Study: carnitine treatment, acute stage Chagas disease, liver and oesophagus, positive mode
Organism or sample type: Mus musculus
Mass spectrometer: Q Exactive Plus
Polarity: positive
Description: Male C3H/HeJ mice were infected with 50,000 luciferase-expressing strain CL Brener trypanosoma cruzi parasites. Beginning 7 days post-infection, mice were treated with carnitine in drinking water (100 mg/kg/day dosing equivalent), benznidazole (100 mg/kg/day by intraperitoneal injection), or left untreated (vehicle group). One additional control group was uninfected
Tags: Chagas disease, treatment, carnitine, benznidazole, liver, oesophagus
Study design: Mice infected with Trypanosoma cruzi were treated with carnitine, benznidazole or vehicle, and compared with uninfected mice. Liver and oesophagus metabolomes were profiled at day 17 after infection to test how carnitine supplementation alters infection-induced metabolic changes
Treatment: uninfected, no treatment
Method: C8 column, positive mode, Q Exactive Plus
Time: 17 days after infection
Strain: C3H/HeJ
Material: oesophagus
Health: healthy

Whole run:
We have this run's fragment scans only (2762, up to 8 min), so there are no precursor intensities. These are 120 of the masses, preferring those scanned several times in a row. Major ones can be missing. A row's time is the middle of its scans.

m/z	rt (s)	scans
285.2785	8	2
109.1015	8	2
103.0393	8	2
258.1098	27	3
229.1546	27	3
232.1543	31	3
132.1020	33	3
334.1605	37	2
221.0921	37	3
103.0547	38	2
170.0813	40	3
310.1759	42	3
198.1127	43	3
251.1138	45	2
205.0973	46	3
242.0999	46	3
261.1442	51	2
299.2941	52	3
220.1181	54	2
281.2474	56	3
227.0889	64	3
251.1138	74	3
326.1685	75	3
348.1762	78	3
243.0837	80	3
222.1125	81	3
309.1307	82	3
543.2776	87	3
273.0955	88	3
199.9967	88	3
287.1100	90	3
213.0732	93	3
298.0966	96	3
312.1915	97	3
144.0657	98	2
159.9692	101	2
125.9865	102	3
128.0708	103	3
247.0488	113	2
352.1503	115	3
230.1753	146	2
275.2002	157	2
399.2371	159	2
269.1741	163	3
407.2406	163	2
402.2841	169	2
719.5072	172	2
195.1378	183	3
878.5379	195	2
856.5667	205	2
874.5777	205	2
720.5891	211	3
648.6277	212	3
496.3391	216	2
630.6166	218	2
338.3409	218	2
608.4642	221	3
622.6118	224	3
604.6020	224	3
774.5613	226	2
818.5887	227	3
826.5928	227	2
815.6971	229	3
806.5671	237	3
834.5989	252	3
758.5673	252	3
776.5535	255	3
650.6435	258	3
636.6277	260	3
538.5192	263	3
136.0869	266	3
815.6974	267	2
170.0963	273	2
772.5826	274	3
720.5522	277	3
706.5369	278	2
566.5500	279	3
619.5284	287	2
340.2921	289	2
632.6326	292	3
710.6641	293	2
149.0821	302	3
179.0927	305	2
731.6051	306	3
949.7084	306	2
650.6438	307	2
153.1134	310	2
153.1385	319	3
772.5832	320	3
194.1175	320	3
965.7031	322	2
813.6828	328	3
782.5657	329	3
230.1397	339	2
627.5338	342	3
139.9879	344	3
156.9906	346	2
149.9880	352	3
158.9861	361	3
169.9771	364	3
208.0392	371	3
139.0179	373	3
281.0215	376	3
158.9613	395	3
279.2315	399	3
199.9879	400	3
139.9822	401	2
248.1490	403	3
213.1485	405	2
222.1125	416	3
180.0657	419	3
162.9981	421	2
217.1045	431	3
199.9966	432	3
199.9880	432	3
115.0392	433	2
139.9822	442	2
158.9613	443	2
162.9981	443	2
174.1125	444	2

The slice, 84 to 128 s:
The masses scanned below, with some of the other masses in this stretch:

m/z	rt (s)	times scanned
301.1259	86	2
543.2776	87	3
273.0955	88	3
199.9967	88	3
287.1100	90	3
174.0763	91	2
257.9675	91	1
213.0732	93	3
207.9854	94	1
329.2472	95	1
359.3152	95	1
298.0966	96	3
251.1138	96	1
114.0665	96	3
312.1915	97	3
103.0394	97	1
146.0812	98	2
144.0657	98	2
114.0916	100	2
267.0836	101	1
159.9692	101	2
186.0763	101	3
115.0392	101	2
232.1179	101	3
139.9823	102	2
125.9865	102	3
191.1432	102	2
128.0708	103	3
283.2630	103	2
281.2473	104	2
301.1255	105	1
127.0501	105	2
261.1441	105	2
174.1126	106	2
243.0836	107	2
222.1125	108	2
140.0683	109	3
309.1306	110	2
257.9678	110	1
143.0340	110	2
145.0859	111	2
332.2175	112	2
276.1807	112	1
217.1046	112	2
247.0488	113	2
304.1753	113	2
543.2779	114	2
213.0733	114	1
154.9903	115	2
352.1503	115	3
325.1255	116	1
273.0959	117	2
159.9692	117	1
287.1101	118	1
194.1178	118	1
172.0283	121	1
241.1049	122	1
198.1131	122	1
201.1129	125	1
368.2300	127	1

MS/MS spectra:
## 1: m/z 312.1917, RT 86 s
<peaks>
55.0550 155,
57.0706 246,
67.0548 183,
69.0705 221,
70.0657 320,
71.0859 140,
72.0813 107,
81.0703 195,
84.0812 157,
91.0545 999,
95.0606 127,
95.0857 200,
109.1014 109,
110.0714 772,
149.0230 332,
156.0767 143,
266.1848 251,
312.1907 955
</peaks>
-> Likely formula C15H25N3O4 ([M+H]+, ion C15H26N3O4+). This scan alone may not settle the call. Confidence 0.74.
Peaks:
- 55.0550 = C4H7+
- 57.0706 = C4H9+
- 67.0548 = C5H7+
- 69.0705 = C5H9+
- 70.0657 = C4H8N+
- 71.0859 = C5H11+
- 72.0813 = C4H10N+
- 81.0703 = C6H9+
- 84.0812 = C5H10N+
- 91.0545 = C7H7+
- 95.0606 = C5H7N2+
- 95.0857 = C7H11+
- 109.1014 = C8H13+
- 110.0714 = C5H8N3+
- 149.0230 = C8H5O3+
- 156.0767 = C6H10N3O2+
- 312.1907 = C15H26N3O4+ precursor

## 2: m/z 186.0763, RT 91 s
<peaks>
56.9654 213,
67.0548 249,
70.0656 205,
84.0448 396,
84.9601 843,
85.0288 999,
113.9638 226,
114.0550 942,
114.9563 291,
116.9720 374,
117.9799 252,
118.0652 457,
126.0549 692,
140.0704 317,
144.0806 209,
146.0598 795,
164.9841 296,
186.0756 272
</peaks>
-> Tentative composition C8H12NO4+.

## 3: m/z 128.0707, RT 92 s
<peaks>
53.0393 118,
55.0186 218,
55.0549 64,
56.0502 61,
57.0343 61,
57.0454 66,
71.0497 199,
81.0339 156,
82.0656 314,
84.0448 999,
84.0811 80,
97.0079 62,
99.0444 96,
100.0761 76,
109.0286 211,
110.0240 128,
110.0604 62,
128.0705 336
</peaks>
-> The ion is C6H10NO2+. Confidence 1.00.
Peaks:
- 53.0393 = C4H5+ (loss of C2H5NO2)
- 55.0186 = C3H3O+ (loss of C3H7NO)
- 55.0549 = C4H7+ (loss of C2H3NO2)
- 56.0502 = C3H6N+ (loss of C3H4O2)
- 57.0343 = C3H5O+ (loss of C3H5NO)
- 71.0497 = C4H7O+ (loss of C2H3NO)
- 81.0339 = C5H5O+ (loss of CH5NO)
- 82.0656 = C5H8N+ (loss of CH2O2)
- 84.0448 = C4H6NO+ (loss of C2H4O)
- 84.0811 = C5H10N+ (loss of CO2)
- 99.0444 = C5H7O2+ (loss of CH3N)
- 100.0761 = C5H10NO+ (loss of CO)
- 110.0604 = C6H8NO+ (loss of H2O)
- 128.0705 = C6H10NO2+ precursor

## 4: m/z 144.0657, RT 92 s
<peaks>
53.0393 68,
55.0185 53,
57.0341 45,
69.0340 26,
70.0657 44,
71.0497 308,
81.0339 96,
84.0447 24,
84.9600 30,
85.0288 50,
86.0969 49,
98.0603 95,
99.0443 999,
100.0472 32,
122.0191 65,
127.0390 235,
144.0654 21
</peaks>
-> The ion is C6H10NO3+. Confidence 1.00.
Candidates for C6H6O3 [M+NH4]+, with the chance of each:
- 3-hydroxy-5-methylfuran-2-carbaldehyde, Cc1cc(O)c(C=O)o1 (8%)
- 2-methyl-5-methylenefuran-3,4-dione, C=C1OC(C)C(=O)C1=O (7%)
- other (85%)
Peaks:
- 53.0393 = C4H5+ (loss of C2H5NO3)
- 55.0185 = C3H3O+ (loss of C3H7NO2)
- 57.0341 = C3H5O+ (loss of C3H5NO2)
- 71.0497 = C4H7O+ (loss of C2H3NO2)
- 81.0339 = C5H5O+ (loss of CH5NO2)
- 85.0288 = C4H5O2+ (loss of C2H5NO)
- 99.0443 = C5H7O2+ (loss of CH3NO)
- 127.0390 = C6H7O3+ (loss of NH3)
- 144.0654 = C6H10NO3+ precursor

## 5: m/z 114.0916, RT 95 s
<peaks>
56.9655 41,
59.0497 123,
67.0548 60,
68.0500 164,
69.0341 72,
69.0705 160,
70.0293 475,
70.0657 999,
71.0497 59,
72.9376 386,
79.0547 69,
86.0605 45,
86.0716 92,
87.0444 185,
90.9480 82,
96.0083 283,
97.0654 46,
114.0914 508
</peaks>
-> Likely formula C6H11NO ([M+H]+, ion C6H12NO+). Confidence 0.86.
Candidates, with the chance of each:
- Aminocaproic acid, NCCCCCC(=O)O as [M+H-H2O]+ (7%)
- 2,4,5-trimethyl-2,5-dihydro-1,3-oxazole, CC1=NC(C)OC1C as [M+H]+ (4%)
- 2-[[(1E)-buta-1,3-dienyl]amino]ethanol, C=CC=CNCCO as [M+H]+ (3%)
- other (86%)
Peaks:
- 59.0497 = C3H7O+ (loss of C3H5N)
- 67.0548 = C5H7+ (loss of CH5NO)
- 68.0500 = C4H6N+ (loss of C2H6O)
- 69.0341 = C4H5O+ (loss of C2H7N)
- 69.0705 = C5H9+ (loss of CH3NO)
- 70.0293 = C3H4NO+ (loss of C3H8)
- 70.0657 = C4H8N+ (loss of C2H4O)
- 71.0497 = C4H7O+ (loss of C2H5N)
- 79.0547 = C6H7+ (loss of H2O + NH3)
- 86.0605 = C4H8NO+ (loss of C2H4)
- 97.0654 = C6H9O+ (loss of NH3)
- 114.0914 = C6H12NO+ precursor

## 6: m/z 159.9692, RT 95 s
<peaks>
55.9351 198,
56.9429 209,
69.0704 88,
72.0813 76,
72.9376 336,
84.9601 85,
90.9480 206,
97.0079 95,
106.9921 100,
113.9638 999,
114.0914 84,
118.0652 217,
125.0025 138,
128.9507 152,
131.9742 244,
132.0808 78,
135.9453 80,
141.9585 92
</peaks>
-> Probably not a sample metabolite as such: iron adduct ion, FeC3H6NO3+. Confidence 0.97.

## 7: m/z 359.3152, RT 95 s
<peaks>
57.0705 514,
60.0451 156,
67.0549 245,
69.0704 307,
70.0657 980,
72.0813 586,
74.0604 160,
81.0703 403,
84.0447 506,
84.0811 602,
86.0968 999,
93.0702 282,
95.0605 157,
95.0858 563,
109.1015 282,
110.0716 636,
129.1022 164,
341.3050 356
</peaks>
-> Neutral losses: H2O to 341.3050. By mass alone: 129.1022 C6H13N2O+, 110.0716 C5H8N3+, 109.1015 C8H13+, 95.0858 C7H11+, 95.0605 C5H7N2+, 93.0702 C7H9+, 86.0968 C5H12N+, 84.0811 C5H10N+, 84.0447 C4H6NO+, 81.0703 C6H9+, 74.0604 C3H8NO+, 72.0813 C4H10N+, 70.0657 C4H8N+, 69.0704 C5H9+, 67.0549 C5H7+, 60.0451 C2H6NO+, 57.0705 C4H9+. Commonly read as 110.0716 (histidine immonium), 86.0968 (leucine or isoleucine immonium), 84.0811 (lysine or pipecolate immonium), though other structures fit.

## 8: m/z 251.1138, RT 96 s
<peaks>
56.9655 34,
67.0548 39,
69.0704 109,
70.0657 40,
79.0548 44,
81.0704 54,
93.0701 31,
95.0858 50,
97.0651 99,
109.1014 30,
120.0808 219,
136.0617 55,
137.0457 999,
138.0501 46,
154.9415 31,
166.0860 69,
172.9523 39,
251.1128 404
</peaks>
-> Tentative composition C11H15N4O3+. This scan alone may not settle the call. Confidence 0.67.
Peaks:
- 69.0704 = C5H9+
- 70.0657 = C4H8N+
- 79.0548 = C6H7+
- 81.0704 = C6H9+
- 95.0858 = C7H11+
- 97.0651 = C6H9O+
- 120.0808 = C8H10N+
- 137.0457 = C5H5N4O+
- 166.0860 = C9H12NO2+ (loss of C2H3N3O)
- 251.1128 = C11H15N4O3+ precursor

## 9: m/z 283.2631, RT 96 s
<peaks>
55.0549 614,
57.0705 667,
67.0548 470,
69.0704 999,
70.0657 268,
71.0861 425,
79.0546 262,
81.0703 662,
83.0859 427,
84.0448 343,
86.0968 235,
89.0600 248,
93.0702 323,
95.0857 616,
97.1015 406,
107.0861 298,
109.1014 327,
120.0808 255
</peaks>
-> By mass alone: 109.1014 C8H13+, 97.1015 C7H13+, 95.0857 C7H11+, 89.0600 C4H9O2+, 83.0859 C6H11+, 81.0703 C6H9+, 79.0546 C6H7+, 71.0861 C5H11+, 70.0657 C4H8N+, 69.0704 C5H9+, 67.0548 C5H7+, 57.0705 C4H9+, 55.0549 C4H7+. Commonly read as 89.0600 (polyethylene glycol unit), 70.0657 (proline immonium), though other structures fit.

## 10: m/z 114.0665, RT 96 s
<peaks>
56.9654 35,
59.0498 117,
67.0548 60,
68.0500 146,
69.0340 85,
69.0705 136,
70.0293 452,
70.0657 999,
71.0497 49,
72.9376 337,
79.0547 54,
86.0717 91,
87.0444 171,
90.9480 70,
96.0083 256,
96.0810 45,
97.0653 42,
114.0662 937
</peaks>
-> Tentative composition C4H8N3O+.

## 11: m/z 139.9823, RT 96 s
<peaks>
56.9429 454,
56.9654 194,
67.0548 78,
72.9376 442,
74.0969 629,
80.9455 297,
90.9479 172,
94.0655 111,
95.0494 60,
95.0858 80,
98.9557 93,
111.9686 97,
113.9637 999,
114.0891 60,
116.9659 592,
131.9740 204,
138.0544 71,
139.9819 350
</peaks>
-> Likely inorganic or metal-containing ion. Confidence 0.80.

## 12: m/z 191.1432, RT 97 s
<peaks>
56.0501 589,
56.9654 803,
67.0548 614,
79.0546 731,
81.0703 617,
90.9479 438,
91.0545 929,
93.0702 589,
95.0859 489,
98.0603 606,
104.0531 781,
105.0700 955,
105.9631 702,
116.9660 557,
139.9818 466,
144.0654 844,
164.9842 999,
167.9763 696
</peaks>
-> By mass alone: 105.0700 C8H9+, 95.0859 C7H11+, 93.0702 C7H9+, 91.0545 C7H7+, 81.0703 C6H9+, 79.0546 C6H7+, 67.0548 C5H7+. Commonly read as 91.0545 (benzyl or tropylium), though other structures fit.

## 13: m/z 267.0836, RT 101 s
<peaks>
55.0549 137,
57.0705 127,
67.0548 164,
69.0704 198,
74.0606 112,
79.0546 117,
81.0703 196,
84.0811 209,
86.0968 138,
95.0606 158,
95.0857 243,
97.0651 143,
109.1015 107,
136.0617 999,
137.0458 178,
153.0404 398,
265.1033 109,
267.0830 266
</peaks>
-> By mass alone: 137.0458 C5H5N4O+, 109.1015 C8H13+, 97.0651 C6H9O+, 95.0857 C7H11+, 95.0606 C5H7N2+, 86.0968 C5H12N+, 84.0811 C5H10N+, 81.0703 C6H9+, 79.0546 C6H7+, 74.0606 C3H8NO+, 69.0704 C5H9+, 67.0548 C5H7+, 57.0705 C4H9+, 55.0549 C4H7+. Commonly read as 84.0811 (lysine or pipecolate immonium), though other structures fit. Formula candidates: C9H11N6O4+ 0.11.

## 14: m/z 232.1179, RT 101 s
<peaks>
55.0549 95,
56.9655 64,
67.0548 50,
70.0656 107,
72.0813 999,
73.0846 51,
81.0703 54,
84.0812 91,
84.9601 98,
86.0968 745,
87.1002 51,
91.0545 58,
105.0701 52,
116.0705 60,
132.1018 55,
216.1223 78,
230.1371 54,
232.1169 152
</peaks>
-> Tentative composition C10H18NO5+. Another ion of the same compound would help confirm this. Confidence 0.86.
Peaks:
- 55.0549 = C4H7+
- 67.0548 = C5H7+
- 70.0656 = C4H8N+
- 72.0813 = C4H10N+
- 81.0703 = C6H9+
- 84.0812 = C5H10N+
- 86.0968 = C5H12N+
- 91.0545 = C7H7+
- 105.0701 = C8H9+
- 116.0705 = C5H10NO2+
- 132.1018 = C6H14NO2+
- 232.1169 = C10H18NO5+ precursor

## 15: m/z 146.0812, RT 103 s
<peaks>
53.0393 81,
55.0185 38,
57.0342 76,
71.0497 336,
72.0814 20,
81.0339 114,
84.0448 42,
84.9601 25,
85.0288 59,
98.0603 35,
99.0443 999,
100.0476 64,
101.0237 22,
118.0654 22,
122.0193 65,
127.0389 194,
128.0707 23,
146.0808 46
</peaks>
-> The ion is C6H12NO3+. Confidence 0.94.
Peaks:
- 53.0393 = C4H5+ (loss of C2H7NO3)
- 57.0342 = C3H5O+ (loss of C3H7NO2)
- 71.0497 = C4H7O+ (loss of C2H5NO2)
- 81.0339 = C5H5O+
- 84.0448 = C4H6NO+ (loss of C2H6O2)
- 85.0288 = C4H5O2+ (loss of C2H7NO)
- 99.0443 = C5H7O2+ (loss of CH5NO)
- 146.0808 = C6H12NO3+ precursor

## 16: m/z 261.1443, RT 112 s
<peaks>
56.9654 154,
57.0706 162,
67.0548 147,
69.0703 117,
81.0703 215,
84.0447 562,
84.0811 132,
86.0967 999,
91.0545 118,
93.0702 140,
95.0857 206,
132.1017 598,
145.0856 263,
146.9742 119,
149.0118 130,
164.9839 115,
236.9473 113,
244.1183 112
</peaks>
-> Likely formula C11H20N2O5 ([M+H]+, ion C11H21N2O5+). Confidence 0.98.
Candidates for C11H20N2O5 [M+H]+, with the chance of each:
- gamma-Glutamylleucine, CC(C)CC(NC(=O)CCC(N)C(=O)O)C(=O)O (18%)
- gamma-Glu-Ile, CCC(C)C(NC(=O)CCC(N)C(=O)O)C(=O)O (15%)
- 2-[[(4S)-4-amino-4-carboxybutanoyl]amino]hexanoic acid, CCCCC(NC(=O)CCC(N)C(=O)O)C(=O)O (12%)
- other (55%)
Peaks:
- 57.0706 = C4H9+
- 67.0548 = C5H7+
- 69.0703 = C5H9+
- 81.0703 = C6H9+
- 84.0447 = C4H6NO+
- 84.0811 = C5H10N+
- 86.0967 = C5H12N+
- 91.0545 = C7H7+
- 93.0702 = C7H9+
- 95.0857 = C7H11+
- 132.1017 = C6H14NO2+
- 145.0856 = C7H13O3+
- 244.1183 = C11H18NO5+ (loss of NH3)

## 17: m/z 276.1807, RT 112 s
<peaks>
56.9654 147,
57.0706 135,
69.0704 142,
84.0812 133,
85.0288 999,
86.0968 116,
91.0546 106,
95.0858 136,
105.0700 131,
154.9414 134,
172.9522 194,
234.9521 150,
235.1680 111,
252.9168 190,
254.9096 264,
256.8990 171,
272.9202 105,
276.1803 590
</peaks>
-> Lipid: CAR 6:0;O (C13H25NO5, [M+H]+).
Peaks:
- 57.0706 = C4H9+
- 69.0704 = C5H9+
- 84.0812 = C5H10N+
- 85.0288 = C4H5O2+
- 86.0968 = C5H12N+
- 91.0546 = C7H7+
- 95.0858 = C7H11+
- 105.0700 = C8H9+
- 276.1803 = C13H26NO5+ precursor

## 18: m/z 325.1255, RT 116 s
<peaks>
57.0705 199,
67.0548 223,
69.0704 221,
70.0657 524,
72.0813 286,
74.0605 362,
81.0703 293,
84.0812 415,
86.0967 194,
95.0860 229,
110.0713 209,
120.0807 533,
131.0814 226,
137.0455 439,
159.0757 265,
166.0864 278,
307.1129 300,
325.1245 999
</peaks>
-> By mass alone: 131.0814 C5H11N2O2+, 120.0807 C8H10N+, 110.0713 C5H8N3+, 95.0860 C7H11+, 86.0967 C5H12N+, 84.0812 C5H10N+, 81.0703 C6H9+, 74.0605 C3H8NO+, 72.0813 C4H10N+, 70.0657 C4H8N+, 69.0704 C5H9+, 67.0548 C5H7+, 57.0705 C4H9+. Commonly read as 120.0807 (phenylalanine immonium), 110.0713 (histidine immonium), 86.0967 (leucine or isoleucine immonium), though other structures fit. Formula candidates: C12H17N6O5+ 0.19.

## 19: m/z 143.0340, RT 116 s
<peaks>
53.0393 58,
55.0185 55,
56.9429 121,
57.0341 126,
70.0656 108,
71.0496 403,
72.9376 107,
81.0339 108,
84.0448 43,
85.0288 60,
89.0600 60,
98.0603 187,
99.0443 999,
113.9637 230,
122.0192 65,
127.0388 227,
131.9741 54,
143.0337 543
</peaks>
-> Neutral losses: CO2 to 99.0443, C3H2O3 to 57.0341. By mass alone: 99.0443 C5H7O2+, 85.0288 C4H5O2+, 81.0339 C5H5O+, 71.0496 C4H7O+, 57.0341 C3H5O+, 55.0185 C3H3O+, 53.0393 C4H5+.

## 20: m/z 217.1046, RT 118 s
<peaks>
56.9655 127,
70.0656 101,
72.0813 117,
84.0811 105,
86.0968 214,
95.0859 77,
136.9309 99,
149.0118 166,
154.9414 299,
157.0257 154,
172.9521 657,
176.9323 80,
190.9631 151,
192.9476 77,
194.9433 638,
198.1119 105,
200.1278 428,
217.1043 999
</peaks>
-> Likely inorganic or metal-containing ion. This scan alone may not settle the call. Confidence 0.78.

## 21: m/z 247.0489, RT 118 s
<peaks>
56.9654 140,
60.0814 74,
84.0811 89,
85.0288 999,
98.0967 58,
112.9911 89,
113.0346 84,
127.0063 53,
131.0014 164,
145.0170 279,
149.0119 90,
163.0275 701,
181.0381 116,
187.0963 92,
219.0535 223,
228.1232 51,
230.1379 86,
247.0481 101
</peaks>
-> By mass alone: 113.0346 C4H5N2O2+, 98.0967 C6H12N+, 85.0288 C4H5O2+, 84.0811 C5H10N+, 60.0814 C3H10N+. Commonly read as 85.0288 (the acylcarnitine marker), though other structures fit.

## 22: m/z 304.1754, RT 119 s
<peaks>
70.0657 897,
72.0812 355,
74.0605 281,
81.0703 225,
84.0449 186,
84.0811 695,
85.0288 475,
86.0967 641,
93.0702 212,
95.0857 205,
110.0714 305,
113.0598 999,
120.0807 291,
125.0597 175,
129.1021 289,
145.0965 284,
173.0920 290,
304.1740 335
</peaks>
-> Tentatively the lipid CAR 7:1;O2 (C14H25NO6, [M+H]+). This scan alone may not settle the call. Confidence 0.55.
Peaks:
- 70.0657 = C4H8N+
- 72.0812 = C4H10N+
- 74.0605 = C3H8NO+
- 81.0703 = C6H9+
- 84.0449 = C4H6NO+
- 84.0811 = C5H10N+
- 85.0288 = C4H5O2+
- 86.0967 = C5H12N+
- 93.0702 = C7H9+
- 95.0857 = C7H11+
- 113.0598 = C6H9O2+
- 120.0807 = C8H10N+
- 125.0597 = C7H9O2+
- 304.1740 = C14H26NO6+ precursor

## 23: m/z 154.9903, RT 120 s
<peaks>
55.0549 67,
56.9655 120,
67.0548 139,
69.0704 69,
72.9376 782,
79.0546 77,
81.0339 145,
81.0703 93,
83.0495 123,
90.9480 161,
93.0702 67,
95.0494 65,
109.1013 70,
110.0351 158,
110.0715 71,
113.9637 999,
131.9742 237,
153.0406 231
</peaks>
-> Probably not a sample metabolite as such: iron adduct ion, FeC4H7N2O+. Confidence 0.94.

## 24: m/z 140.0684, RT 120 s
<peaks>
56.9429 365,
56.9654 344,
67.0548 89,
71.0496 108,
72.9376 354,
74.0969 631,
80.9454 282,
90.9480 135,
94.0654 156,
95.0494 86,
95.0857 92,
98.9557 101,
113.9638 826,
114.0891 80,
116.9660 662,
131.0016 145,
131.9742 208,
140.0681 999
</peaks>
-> Likely inorganic or metal-containing ion. This scan alone may not settle the call. Confidence 0.78.

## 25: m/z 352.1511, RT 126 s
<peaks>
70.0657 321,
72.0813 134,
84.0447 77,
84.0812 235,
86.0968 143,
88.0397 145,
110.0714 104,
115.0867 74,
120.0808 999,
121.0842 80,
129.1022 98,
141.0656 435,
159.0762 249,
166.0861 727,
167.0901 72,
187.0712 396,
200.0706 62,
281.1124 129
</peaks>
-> Tentatively Ala-Asp-Phe, CC(N)C(=O)NC(CC(=O)O)C(=O)NC(Cc1ccccc1)C(=O)O or a related isomer (C16H21N3O6, [M+H]+). Confidence 0.67.
Peaks:
- 70.0657 = C4H8N+
- 72.0813 = C4H10N+
- 84.0447 = C4H6NO+
- 84.0812 = C5H10N+
- 86.0968 = C5H12N+
- 88.0397 = C3H6NO2+
- 110.0714 = C5H8N3+
- 115.0867 = C5H11N2O+
- 120.0808 = C8H10N+
- 129.1022 = C6H13N2O+
- 141.0656 = C6H9N2O2+
- 159.0762 = C6H11N2O3+
- 166.0861 = C9H12NO2+
- 187.0712 = C7H11N2O4+
- 200.0706 = C12H10NO2+

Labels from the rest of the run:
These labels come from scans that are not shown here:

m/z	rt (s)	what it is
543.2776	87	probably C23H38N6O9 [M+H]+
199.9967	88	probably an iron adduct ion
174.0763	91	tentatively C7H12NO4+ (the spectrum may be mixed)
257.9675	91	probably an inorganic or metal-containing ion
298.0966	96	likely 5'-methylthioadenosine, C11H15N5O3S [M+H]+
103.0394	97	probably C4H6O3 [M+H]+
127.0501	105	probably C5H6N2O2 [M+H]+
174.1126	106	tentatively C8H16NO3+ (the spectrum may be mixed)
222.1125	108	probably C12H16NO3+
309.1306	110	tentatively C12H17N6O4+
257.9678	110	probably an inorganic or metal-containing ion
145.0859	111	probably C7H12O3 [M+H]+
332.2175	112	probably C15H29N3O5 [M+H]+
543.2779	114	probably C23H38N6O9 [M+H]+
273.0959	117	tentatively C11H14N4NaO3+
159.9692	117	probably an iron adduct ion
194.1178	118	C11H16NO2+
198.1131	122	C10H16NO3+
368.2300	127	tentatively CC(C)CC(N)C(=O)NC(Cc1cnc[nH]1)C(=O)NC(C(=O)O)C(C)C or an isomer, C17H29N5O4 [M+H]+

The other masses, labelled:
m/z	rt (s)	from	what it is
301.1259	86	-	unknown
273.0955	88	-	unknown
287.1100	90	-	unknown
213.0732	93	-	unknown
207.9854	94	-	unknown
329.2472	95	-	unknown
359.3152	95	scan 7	unknown
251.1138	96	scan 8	tentatively C11H15N4O3+
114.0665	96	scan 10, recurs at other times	tentatively C4H8N3O+ (perhaps background, or a peak's tail)
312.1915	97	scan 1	probably C15H25N3O4 [M+H]+
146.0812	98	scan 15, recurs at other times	C6H12NO3+ (perhaps background, or a peak's tail)
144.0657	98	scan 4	C6H10NO3+
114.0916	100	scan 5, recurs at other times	probably C6H11NO [M+H]+ (perhaps background, or a peak's tail)
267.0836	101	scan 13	unknown
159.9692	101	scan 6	probably an iron adduct ion
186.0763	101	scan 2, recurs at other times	tentatively C8H12NO4+ (perhaps background, or a peak's tail)
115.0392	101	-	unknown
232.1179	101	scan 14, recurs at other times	tentatively C10H18NO5+ (perhaps background, or a peak's tail)
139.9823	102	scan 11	probably an inorganic or metal-containing ion
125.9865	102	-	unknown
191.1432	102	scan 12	unknown
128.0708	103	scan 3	C6H10NO2+
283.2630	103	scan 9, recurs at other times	unknown (perhaps background, or a peak's tail)
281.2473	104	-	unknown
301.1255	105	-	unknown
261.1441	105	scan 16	probably C11H20N2O5 [M+H]+
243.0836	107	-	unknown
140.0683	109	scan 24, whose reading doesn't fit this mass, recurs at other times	unknown (perhaps background, or a peak's tail)
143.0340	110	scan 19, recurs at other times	unknown (perhaps background, or a peak's tail)
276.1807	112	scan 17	CAR 6:0;O, C13H25NO5 [M+H]+
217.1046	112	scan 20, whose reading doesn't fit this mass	unknown
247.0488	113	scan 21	unknown
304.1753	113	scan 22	tentatively CAR 7:1;O2, C14H25NO6 [M+H]+
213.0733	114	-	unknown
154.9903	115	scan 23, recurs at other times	probably an iron adduct ion (perhaps background, or a peak's tail)
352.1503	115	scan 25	tentatively Ala-Asp-Phe or an isomer, C16H21N3O6 [M+H]+
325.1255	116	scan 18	unknown
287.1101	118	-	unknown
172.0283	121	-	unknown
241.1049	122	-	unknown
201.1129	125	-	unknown